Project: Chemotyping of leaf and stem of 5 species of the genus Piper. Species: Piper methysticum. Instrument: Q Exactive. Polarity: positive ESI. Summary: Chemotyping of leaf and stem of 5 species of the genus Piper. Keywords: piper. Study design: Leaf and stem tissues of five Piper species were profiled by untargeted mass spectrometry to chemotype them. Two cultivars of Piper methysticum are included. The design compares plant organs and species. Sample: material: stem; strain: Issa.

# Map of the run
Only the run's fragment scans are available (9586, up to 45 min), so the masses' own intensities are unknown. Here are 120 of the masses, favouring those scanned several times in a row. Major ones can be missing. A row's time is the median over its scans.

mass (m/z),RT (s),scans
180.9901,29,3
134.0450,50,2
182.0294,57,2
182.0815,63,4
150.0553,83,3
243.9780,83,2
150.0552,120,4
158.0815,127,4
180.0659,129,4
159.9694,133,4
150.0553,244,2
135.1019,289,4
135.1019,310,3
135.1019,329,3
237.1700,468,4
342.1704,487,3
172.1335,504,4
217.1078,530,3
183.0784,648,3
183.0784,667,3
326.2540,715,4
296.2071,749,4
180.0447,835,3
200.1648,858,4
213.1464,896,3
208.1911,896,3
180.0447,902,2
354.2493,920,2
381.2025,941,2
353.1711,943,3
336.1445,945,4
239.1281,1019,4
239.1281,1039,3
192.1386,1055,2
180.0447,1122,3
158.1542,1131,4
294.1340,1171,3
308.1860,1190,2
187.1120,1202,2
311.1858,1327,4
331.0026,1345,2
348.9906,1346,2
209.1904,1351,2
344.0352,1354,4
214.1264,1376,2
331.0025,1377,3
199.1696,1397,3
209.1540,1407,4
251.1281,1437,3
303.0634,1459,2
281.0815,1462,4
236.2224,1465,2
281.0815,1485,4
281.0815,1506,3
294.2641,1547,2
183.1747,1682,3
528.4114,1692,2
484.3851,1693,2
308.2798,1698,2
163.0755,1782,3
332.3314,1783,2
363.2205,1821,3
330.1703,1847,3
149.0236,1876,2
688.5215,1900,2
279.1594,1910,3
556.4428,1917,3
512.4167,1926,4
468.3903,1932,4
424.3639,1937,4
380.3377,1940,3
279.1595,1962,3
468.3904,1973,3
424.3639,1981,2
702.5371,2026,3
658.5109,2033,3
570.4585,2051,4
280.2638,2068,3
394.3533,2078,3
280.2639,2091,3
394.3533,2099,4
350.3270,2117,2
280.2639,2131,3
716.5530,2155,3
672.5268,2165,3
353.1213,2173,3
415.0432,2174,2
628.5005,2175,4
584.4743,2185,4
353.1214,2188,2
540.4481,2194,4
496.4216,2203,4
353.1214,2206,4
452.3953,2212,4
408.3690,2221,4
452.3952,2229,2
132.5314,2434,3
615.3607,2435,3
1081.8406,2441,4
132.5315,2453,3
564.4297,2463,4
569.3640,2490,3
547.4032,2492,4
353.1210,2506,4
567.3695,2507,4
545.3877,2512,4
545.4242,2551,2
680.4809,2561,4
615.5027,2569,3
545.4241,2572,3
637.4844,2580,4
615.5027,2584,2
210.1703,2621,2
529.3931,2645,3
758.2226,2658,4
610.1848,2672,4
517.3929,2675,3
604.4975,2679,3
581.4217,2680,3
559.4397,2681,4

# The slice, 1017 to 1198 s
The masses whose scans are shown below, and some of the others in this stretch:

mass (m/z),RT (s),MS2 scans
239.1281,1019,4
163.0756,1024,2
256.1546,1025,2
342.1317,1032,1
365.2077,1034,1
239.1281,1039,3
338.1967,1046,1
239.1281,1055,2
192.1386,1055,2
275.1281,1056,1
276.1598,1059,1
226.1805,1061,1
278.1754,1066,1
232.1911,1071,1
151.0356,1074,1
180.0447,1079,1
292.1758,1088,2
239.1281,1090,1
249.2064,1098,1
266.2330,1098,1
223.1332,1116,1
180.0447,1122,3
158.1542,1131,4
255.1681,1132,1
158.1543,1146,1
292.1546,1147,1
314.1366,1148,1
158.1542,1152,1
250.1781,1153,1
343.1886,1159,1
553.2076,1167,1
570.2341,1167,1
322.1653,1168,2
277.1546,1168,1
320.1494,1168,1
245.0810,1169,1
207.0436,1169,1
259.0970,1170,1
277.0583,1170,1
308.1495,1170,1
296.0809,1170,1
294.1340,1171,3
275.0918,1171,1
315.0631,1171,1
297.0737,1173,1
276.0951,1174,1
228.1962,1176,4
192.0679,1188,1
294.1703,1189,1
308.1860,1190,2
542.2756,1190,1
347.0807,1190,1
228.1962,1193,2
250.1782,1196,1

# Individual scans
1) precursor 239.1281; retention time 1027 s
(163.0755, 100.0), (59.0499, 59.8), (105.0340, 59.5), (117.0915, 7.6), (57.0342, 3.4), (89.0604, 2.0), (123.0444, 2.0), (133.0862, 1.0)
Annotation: Fragments: 163.0755 C10H11O2+, 59.0499 C3H7O+. Likely formula C13H18O4 ([M+H]+, ion C13H19O4+). (p = 0.98).
Ranked candidates for C13H18O4 [M+H]+: 2-[2-(2-methoxyethoxy)ethoxy]-1-phenylethanone, COCCOCCOCC(=O)c1ccccc1 (14%); 1-(2-hydroxypropoxy)propan-2-yl benzoate, CC(O)COCC(C)OC(=O)c1ccccc1 (9%); something else (77%)

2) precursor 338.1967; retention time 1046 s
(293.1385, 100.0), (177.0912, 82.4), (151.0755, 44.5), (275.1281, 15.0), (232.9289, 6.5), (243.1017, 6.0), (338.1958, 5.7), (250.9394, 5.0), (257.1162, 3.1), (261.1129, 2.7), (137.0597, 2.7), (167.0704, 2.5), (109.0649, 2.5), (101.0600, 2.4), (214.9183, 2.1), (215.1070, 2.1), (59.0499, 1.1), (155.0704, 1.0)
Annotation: Fragment formulas: 293.1385 C16H21O5+, 177.0912 C11H13O2+. The ion is C18H28NO5+. (p = 0.97)

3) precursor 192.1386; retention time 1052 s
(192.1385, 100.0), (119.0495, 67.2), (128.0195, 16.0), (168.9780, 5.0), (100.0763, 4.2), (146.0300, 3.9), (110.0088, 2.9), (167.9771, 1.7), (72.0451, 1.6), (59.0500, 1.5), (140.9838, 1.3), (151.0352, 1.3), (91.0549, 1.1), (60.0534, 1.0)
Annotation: Fragments: 119.0495 C8H7O+, 100.0763 C5H10NO+. The ion is C12H18NO+. (p = 1.00) Class: Benzene and substituted derivatives.

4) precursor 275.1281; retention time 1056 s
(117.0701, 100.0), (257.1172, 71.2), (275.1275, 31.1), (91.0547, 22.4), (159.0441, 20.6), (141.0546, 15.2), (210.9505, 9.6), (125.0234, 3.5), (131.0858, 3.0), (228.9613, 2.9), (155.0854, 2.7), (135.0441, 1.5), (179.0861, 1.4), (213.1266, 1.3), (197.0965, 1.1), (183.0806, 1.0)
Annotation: Assigned ions: 257.1172 C16H17O3+, 159.0441 C10H7O2+, 117.0701 C9H9+, 91.0547 C7H7+. Likely formula C16H18O4 ([M+H]+, ion C16H19O4+). (p = 1.00). Class: Pyrans.
Ranked candidates for C16H18O4 [M+H]+: 6-(2-hydroxy-4-phenylbutyl)-4-methoxypyran-2-one, COc1cc(CC(O)CCc2ccccc2)oc(=O)c1 (45%); O=c1cc(O)oc(CC(O)CCCc2ccccc2)c1 (in silico) (3%); something else (52%)

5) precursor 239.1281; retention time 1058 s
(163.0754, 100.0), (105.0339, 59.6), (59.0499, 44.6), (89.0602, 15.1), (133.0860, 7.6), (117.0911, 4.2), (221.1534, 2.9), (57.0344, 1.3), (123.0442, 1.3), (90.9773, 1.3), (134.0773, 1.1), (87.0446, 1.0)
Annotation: Fragment formulas: 163.0754 C10H11O2+, 133.0860 C6H13O3+, 117.0911 C6H13O2+, 105.0339 C7H5O+, 89.0602 C4H9O2+, 59.0499 C3H7O+. Likely formula C13H18O4 ([M+H]+, ion C13H19O4+). (p = 0.97).
Ranked candidates for C13H18O4 [M+H]+: 2-[2-(2-methoxyethoxy)ethoxy]-1-phenylethanone, COCCOCCOCC(=O)c1ccccc1 (14%); 1-(2-hydroxypropoxy)propan-2-yl benzoate, CC(O)COCC(C)OC(=O)c1ccccc1 (9%); something else (77%)

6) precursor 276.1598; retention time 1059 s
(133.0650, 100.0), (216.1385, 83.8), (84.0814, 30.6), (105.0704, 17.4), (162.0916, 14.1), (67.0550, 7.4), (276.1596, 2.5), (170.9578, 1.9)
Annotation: Assigned product ions: 216.1385 C14H18NO+, 133.0650 C9H9O+, 105.0704 C8H9+, 84.0814 C5H10N+. The ion is C16H22NO3+. (p = 0.99)

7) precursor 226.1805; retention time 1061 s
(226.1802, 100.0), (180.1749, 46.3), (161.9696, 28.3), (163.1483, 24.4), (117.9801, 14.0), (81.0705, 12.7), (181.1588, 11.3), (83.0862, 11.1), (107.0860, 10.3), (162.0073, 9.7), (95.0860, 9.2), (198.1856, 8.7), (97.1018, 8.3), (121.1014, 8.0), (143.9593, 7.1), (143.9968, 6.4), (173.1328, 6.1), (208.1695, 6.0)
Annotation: Assigned ions: 180.1749 C12H22N+, 163.1483 C12H19+, 81.0705 C6H9+. The ion is C13H24NO2+. (p = 1.00).
Ranked candidates: 13-amino-13-oxotridecanoic acid, NC(=O)CCCCCCCCCCCC(=O)O as [M+H-H2O]+ (in silico) (9%); azacyclotetradecane-2,14-dione, O=C1CCCCCCCCCCCC(=O)N1 as [M+H]+ (5%); something else (86%)

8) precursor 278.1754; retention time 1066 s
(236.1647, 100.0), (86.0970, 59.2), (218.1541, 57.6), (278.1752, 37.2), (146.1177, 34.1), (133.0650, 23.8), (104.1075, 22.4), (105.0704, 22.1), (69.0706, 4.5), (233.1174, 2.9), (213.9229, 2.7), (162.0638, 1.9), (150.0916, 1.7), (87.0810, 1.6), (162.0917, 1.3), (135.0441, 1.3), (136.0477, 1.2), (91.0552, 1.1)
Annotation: Assigned product ions: 236.1647 C14H22NO2+, 218.1541 C14H20NO+, 146.1177 C7H16NO2+, 133.0650 C9H9O+, 104.1075 C5H14NO+, 86.0970 C5H12N+. Likely formula C16H23NO3 ([M+H]+, ion C16H24NO3+). (p = 0.95).
Ranked candidates for C16H23NO3 [M+H]+: CC(=O)OCCCCCNC(=O)CCc1ccccc1 (in silico) (18%); something else (82%)

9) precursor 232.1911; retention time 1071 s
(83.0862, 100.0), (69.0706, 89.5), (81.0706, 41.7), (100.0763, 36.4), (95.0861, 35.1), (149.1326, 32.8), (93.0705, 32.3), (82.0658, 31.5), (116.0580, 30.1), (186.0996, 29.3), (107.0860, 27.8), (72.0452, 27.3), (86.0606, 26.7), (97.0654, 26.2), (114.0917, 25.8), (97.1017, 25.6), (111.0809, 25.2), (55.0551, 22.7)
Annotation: Assigned ions: 83.0862 C6H11+, 81.0706 C6H9+, 69.0706 C5H9+. The ion is C12H26NO3+. (p = 0.99)

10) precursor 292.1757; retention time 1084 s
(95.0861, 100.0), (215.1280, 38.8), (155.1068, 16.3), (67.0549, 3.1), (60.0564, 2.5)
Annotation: Assigned product ions: 215.1280 C11H19O4+, 155.1068 C9H15O2+, 95.0861 C7H11+. Likely formula C13H22O6 ([M+NH4]+, ion C13H26NO6+). (p = 1.00) Class: Carboxylic acids and derivatives.

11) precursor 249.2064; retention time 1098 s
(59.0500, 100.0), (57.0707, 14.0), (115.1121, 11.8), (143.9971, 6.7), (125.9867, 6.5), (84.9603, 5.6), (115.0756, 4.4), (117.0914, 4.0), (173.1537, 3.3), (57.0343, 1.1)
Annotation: Peaks explained: 115.1121 C7H15O+, 115.0756 C6H11O2+, 59.0500 C3H7O+, 57.0707 C4H9+. The ion is C13H29O4+. (p = 1.00) Class: Organooxygen compounds.

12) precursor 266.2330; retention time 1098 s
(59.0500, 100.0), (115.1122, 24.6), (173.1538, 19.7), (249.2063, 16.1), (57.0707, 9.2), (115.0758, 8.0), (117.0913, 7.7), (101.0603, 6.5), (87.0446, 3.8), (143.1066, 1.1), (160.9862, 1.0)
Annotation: Assigned ions: 249.2063 C13H29O4+, 173.1538 C10H21O2+, 115.1122 C7H15O+, 115.0758 C6H11O2+, 59.0500 C3H7O+, 57.0707 C4H9+. [M+NH4]+ of C13H28O4; a weak lead is Tri(propylene glycol) butyl ether, CCCCOCC(C)OCC(C)OCC(C)O or something close to it. (p = 0.56). Class: Organooxygen compounds.
Ranked candidates for C13H28O4 [M+NH4]+: Tri(propylene glycol) butyl ether, CCCCOCC(C)OCC(C)OCC(C)O (37%); 3-[3-(3-butoxypropoxy)propoxy]propan-1-ol, CCCCOCCCOCCCOCCCO (14%); something else (49%)

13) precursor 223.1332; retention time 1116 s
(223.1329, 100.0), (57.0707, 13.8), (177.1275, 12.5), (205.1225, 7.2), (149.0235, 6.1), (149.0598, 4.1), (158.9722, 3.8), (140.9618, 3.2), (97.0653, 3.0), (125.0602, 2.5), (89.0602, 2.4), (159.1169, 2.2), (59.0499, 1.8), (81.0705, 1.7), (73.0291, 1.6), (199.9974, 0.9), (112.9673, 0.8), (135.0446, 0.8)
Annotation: Peaks explained: 205.1225 C13H17O2+, 177.1275 C12H17O+, 149.0598 C9H9O2+, 125.0602 C7H9O2+, 97.0653 C6H9O+, 57.0707 C4H9+. Likely formula C13H18O3 ([M+H]+, ion C13H19O3+). (p = 0.92)

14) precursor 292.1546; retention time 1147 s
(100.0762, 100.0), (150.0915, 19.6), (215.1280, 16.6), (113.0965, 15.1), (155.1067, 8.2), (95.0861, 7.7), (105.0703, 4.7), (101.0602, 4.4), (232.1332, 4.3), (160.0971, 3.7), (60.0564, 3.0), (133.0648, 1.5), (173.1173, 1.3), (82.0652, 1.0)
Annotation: Assigned product ions: 215.1280 C11H19O4+, 150.0915 C9H12NO+, 100.0762 C5H10NO+. The ion is C16H22NO4+. (p = 0.98)

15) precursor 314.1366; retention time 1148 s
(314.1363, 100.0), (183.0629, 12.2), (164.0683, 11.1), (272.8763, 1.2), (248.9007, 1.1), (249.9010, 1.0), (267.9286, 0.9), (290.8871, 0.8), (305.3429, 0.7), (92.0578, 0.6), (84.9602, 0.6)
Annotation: The ion is C16H21NNaO4+. This ion alone may not settle the call. (p = 0.96)

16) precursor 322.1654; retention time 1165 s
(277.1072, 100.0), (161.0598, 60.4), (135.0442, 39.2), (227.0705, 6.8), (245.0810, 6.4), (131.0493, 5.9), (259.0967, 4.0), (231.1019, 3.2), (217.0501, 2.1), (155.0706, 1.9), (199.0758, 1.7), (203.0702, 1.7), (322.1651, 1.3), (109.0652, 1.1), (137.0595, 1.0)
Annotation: Fragment formulas: 277.1072 C15H17O5+, 161.0598 C10H9O2+, 135.0442 C8H7O2+. The ion is C17H24NO5+. (p = 0.99)

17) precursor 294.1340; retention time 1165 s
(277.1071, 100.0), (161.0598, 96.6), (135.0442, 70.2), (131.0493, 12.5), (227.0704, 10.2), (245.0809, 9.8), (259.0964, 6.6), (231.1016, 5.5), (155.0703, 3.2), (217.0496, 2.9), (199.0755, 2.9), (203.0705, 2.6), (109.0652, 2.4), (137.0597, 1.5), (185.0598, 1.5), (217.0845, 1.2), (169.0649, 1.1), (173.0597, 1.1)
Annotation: Formula C15H16O5, ion [M+NH4]+. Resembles 7,8-dihydromethysticin (COC1=CC(=O)OC(CCc2ccc3c(c2)OCO3)C1) but not peak for peak; possibly an isomer. Belongs to Phenylpropanoids and polyketides / Kavalactones.

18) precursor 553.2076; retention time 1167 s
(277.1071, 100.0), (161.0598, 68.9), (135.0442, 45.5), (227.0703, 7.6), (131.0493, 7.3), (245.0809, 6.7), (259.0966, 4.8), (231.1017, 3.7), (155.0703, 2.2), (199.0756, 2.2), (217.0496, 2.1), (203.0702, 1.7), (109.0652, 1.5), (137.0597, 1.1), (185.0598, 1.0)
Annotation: Appears at about the same time as scan 17, and the two masses fit one molecule, C15H16O5, as [M+NH4]+ there and [2M+H]+ here. The ion is then C30H33O10+.

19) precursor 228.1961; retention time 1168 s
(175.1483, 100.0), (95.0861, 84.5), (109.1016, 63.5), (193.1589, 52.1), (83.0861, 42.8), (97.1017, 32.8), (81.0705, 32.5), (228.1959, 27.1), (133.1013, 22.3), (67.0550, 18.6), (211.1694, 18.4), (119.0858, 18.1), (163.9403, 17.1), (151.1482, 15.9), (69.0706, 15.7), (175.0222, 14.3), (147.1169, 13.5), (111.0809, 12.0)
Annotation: Assigned product ions: 175.1483 C13H19+, 109.1016 C8H13+, 95.0861 C7H11+. The ion is C13H26NO2+. (p = 1.00) Class: Fatty Acyls.

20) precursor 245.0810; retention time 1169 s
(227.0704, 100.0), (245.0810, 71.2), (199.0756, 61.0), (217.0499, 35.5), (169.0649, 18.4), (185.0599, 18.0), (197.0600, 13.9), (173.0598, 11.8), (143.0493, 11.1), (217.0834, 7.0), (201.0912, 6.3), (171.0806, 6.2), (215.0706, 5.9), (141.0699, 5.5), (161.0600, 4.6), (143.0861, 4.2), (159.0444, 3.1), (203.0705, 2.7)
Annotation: Assigned ions: 227.0704 C14H11O3+, 199.0756 C13H11O2+, 169.0649 C12H9O+. Level 3: related to the [M+H]+ ion of (R)Semixanthomegnin, COC1=CC(=O)c2c(cc3c(c2O)C(=O)OC(C)C3)C1=O, with -CO2 (-43.9898 Da). That gives C14H12O4 ([M+H]+). The scaffold is a hypothesis.

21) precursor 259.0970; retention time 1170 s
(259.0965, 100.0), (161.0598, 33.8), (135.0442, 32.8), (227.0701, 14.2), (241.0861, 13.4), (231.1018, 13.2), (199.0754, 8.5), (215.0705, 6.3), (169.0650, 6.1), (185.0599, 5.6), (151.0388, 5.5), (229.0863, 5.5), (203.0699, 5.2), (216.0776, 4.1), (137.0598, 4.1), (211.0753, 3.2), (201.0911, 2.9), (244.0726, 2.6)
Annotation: Fragment formulas: 161.0598 C10H9O2+, 135.0442 C8H7O2+. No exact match. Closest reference: Dihydrokavain, COC1=CC(=O)OC(CCc2ccccc2)C1 ([M+H-H2O]+ 215.1067), shifted by +43.9898 (+CO2). Ion formula C15H15O4+. Suggests a carboxyl group added. The formula is firmer than the structure.

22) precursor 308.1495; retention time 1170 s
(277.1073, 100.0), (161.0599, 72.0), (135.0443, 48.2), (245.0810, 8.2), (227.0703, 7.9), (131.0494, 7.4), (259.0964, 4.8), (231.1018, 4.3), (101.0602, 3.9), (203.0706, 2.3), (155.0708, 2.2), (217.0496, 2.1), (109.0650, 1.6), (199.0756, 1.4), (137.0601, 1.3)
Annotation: Peaks explained: 277.1073 C15H17O5+, 161.0599 C10H9O2+. Ion formula probably C16H22NO5+. (p = 0.83)

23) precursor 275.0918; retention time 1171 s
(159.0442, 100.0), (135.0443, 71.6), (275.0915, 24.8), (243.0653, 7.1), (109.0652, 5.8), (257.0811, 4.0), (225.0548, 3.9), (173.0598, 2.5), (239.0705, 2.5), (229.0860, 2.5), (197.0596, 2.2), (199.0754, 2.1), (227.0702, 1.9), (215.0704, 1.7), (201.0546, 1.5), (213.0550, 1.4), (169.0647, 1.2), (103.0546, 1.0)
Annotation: Peaks explained: 159.0442 C10H7O2+, 135.0443 C8H7O2+. Level 3: C15H14O5 | [M+H]+ | methysticin or isomer | COC1=CC(=O)OC(C=Cc2ccc3c(c2)OCO3)C1

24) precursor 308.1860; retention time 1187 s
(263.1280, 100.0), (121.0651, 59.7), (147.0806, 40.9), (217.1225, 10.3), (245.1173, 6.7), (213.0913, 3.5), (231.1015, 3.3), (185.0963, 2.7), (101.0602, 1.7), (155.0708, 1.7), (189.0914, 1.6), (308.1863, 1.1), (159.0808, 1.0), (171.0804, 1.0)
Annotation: The ion is C17H26NO4+. (p = 0.95)

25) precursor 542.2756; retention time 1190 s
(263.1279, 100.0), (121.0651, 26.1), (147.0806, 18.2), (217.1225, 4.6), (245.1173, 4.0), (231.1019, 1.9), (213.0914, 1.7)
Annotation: Peaks explained: 263.1279 C15H19O4+, 217.1225 C14H17O2+, 147.0806 C10H11O+, 121.0651 C8H9O+. Ion formula probably C30H40NO8+. (p = 0.73)

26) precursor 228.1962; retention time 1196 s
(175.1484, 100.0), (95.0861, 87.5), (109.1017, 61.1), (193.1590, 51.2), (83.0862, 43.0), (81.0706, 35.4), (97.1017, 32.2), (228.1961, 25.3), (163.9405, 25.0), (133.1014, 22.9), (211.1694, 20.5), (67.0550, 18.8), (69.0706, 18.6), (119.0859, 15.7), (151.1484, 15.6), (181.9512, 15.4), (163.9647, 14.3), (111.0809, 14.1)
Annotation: Fragment formulas: 193.1590 C13H21O+, 175.1484 C13H19+, 109.1017 C8H13+, 95.0861 C7H11+, 83.0862 C6H11+, 81.0706 C6H9+. The ion is C13H26NO2+. (p = 1.00) Class: Fatty Acyls.

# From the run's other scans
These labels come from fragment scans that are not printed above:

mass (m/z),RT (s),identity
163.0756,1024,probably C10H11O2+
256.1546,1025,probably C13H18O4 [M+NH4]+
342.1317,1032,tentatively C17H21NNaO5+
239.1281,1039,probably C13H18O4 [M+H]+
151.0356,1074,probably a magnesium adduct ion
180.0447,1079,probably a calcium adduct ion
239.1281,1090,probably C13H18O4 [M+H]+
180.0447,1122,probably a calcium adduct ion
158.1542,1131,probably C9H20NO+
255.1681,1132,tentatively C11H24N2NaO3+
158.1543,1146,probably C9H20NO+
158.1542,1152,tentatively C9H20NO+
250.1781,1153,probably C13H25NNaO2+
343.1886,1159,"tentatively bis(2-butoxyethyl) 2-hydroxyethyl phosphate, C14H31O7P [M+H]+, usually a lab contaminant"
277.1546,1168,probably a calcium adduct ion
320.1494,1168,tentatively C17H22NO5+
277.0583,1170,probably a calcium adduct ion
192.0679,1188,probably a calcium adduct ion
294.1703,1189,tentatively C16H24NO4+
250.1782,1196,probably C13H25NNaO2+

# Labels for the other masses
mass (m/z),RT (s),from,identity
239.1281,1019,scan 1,probably C13H18O4 [M+H]+
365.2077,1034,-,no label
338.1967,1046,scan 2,C18H28NO5+
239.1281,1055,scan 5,probably C13H18O4 [M+H]+
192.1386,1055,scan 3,C12H18NO+
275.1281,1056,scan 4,probably C16H18O4 [M+H]+
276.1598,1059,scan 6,C16H22NO3+
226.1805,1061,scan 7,C13H24NO2+
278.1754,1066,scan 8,probably C16H23NO3 [M+H]+
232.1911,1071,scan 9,C12H26NO3+
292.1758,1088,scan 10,probably C13H22O6 [M+NH4]+
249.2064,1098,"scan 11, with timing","probably [M+H]+ of the molecule that gives 266.2330 (tentatively Tri(propylene glycol) butyl ether or an isomer), usually a lab contaminant"
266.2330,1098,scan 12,"tentatively Tri(propylene glycol) butyl ether or an isomer, C13H28O4 [M+NH4]+, usually a lab contaminant"
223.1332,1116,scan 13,probably C13H18O3 [M+H]+
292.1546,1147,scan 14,C16H22NO4+
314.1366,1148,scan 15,probably C16H21NNaO4+
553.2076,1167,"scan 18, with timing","probably [2M+H]+ of the molecule that gives 294.1340 (tentatively 7,8-dihydromethysticin or an isomer)"
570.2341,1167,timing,"probably [2M+NH4]+ of the molecule that gives 294.1340 (tentatively 7,8-dihydromethysticin or an isomer)"
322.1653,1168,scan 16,C17H24NO5+
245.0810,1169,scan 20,probably C14H12O4 [M+H]+
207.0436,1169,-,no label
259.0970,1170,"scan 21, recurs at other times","C15H15O4+ (perhaps background, or a peak's tail)"
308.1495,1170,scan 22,tentatively C16H22NO5+
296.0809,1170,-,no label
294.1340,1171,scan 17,"tentatively 7,8-dihydromethysticin or an isomer, C15H16O5 [M+NH4]+"
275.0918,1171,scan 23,"tentatively methysticin or an isomer, C15H14O5 [M+H]+"
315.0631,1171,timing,"probably [M+K]+ of the molecule that gives 294.1340 (tentatively 7,8-dihydromethysticin or an isomer)"
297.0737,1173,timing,probably [M+Na]+ of the molecule that gives 275.0918 (tentatively methysticin or an isomer)
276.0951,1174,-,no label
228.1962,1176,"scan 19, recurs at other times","C13H26NO2+ (perhaps background, or a peak's tail)"
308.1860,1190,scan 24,C17H26NO4+
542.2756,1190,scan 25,tentatively C30H40NO8+
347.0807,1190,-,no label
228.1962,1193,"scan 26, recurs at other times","C13H26NO2+ (perhaps background, or a peak's tail)"

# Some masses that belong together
- At 1098 s, 2 masses probably come from one molecule, tentatively Tri(propylene glycol) butyl ether or an isomer (C13H28O4), usually a lab contaminant: 266.2330 [M+NH4]+ and 249.2064 [M+H]+.
- At 1171 s, 4 masses probably come from one molecule, tentatively 7,8-dihydromethysticin or an isomer (C15H16O5): 294.1340 [M+NH4]+, 315.0631 [M+K]+, 553.2076 [2M+H]+ and 570.2341 [2M+NH4]+.
- At 1171 s, 2 masses probably come from one molecule, tentatively methysticin or an isomer (C15H14O5): 275.0918 [M+H]+ and 297.0737 [M+Na]+.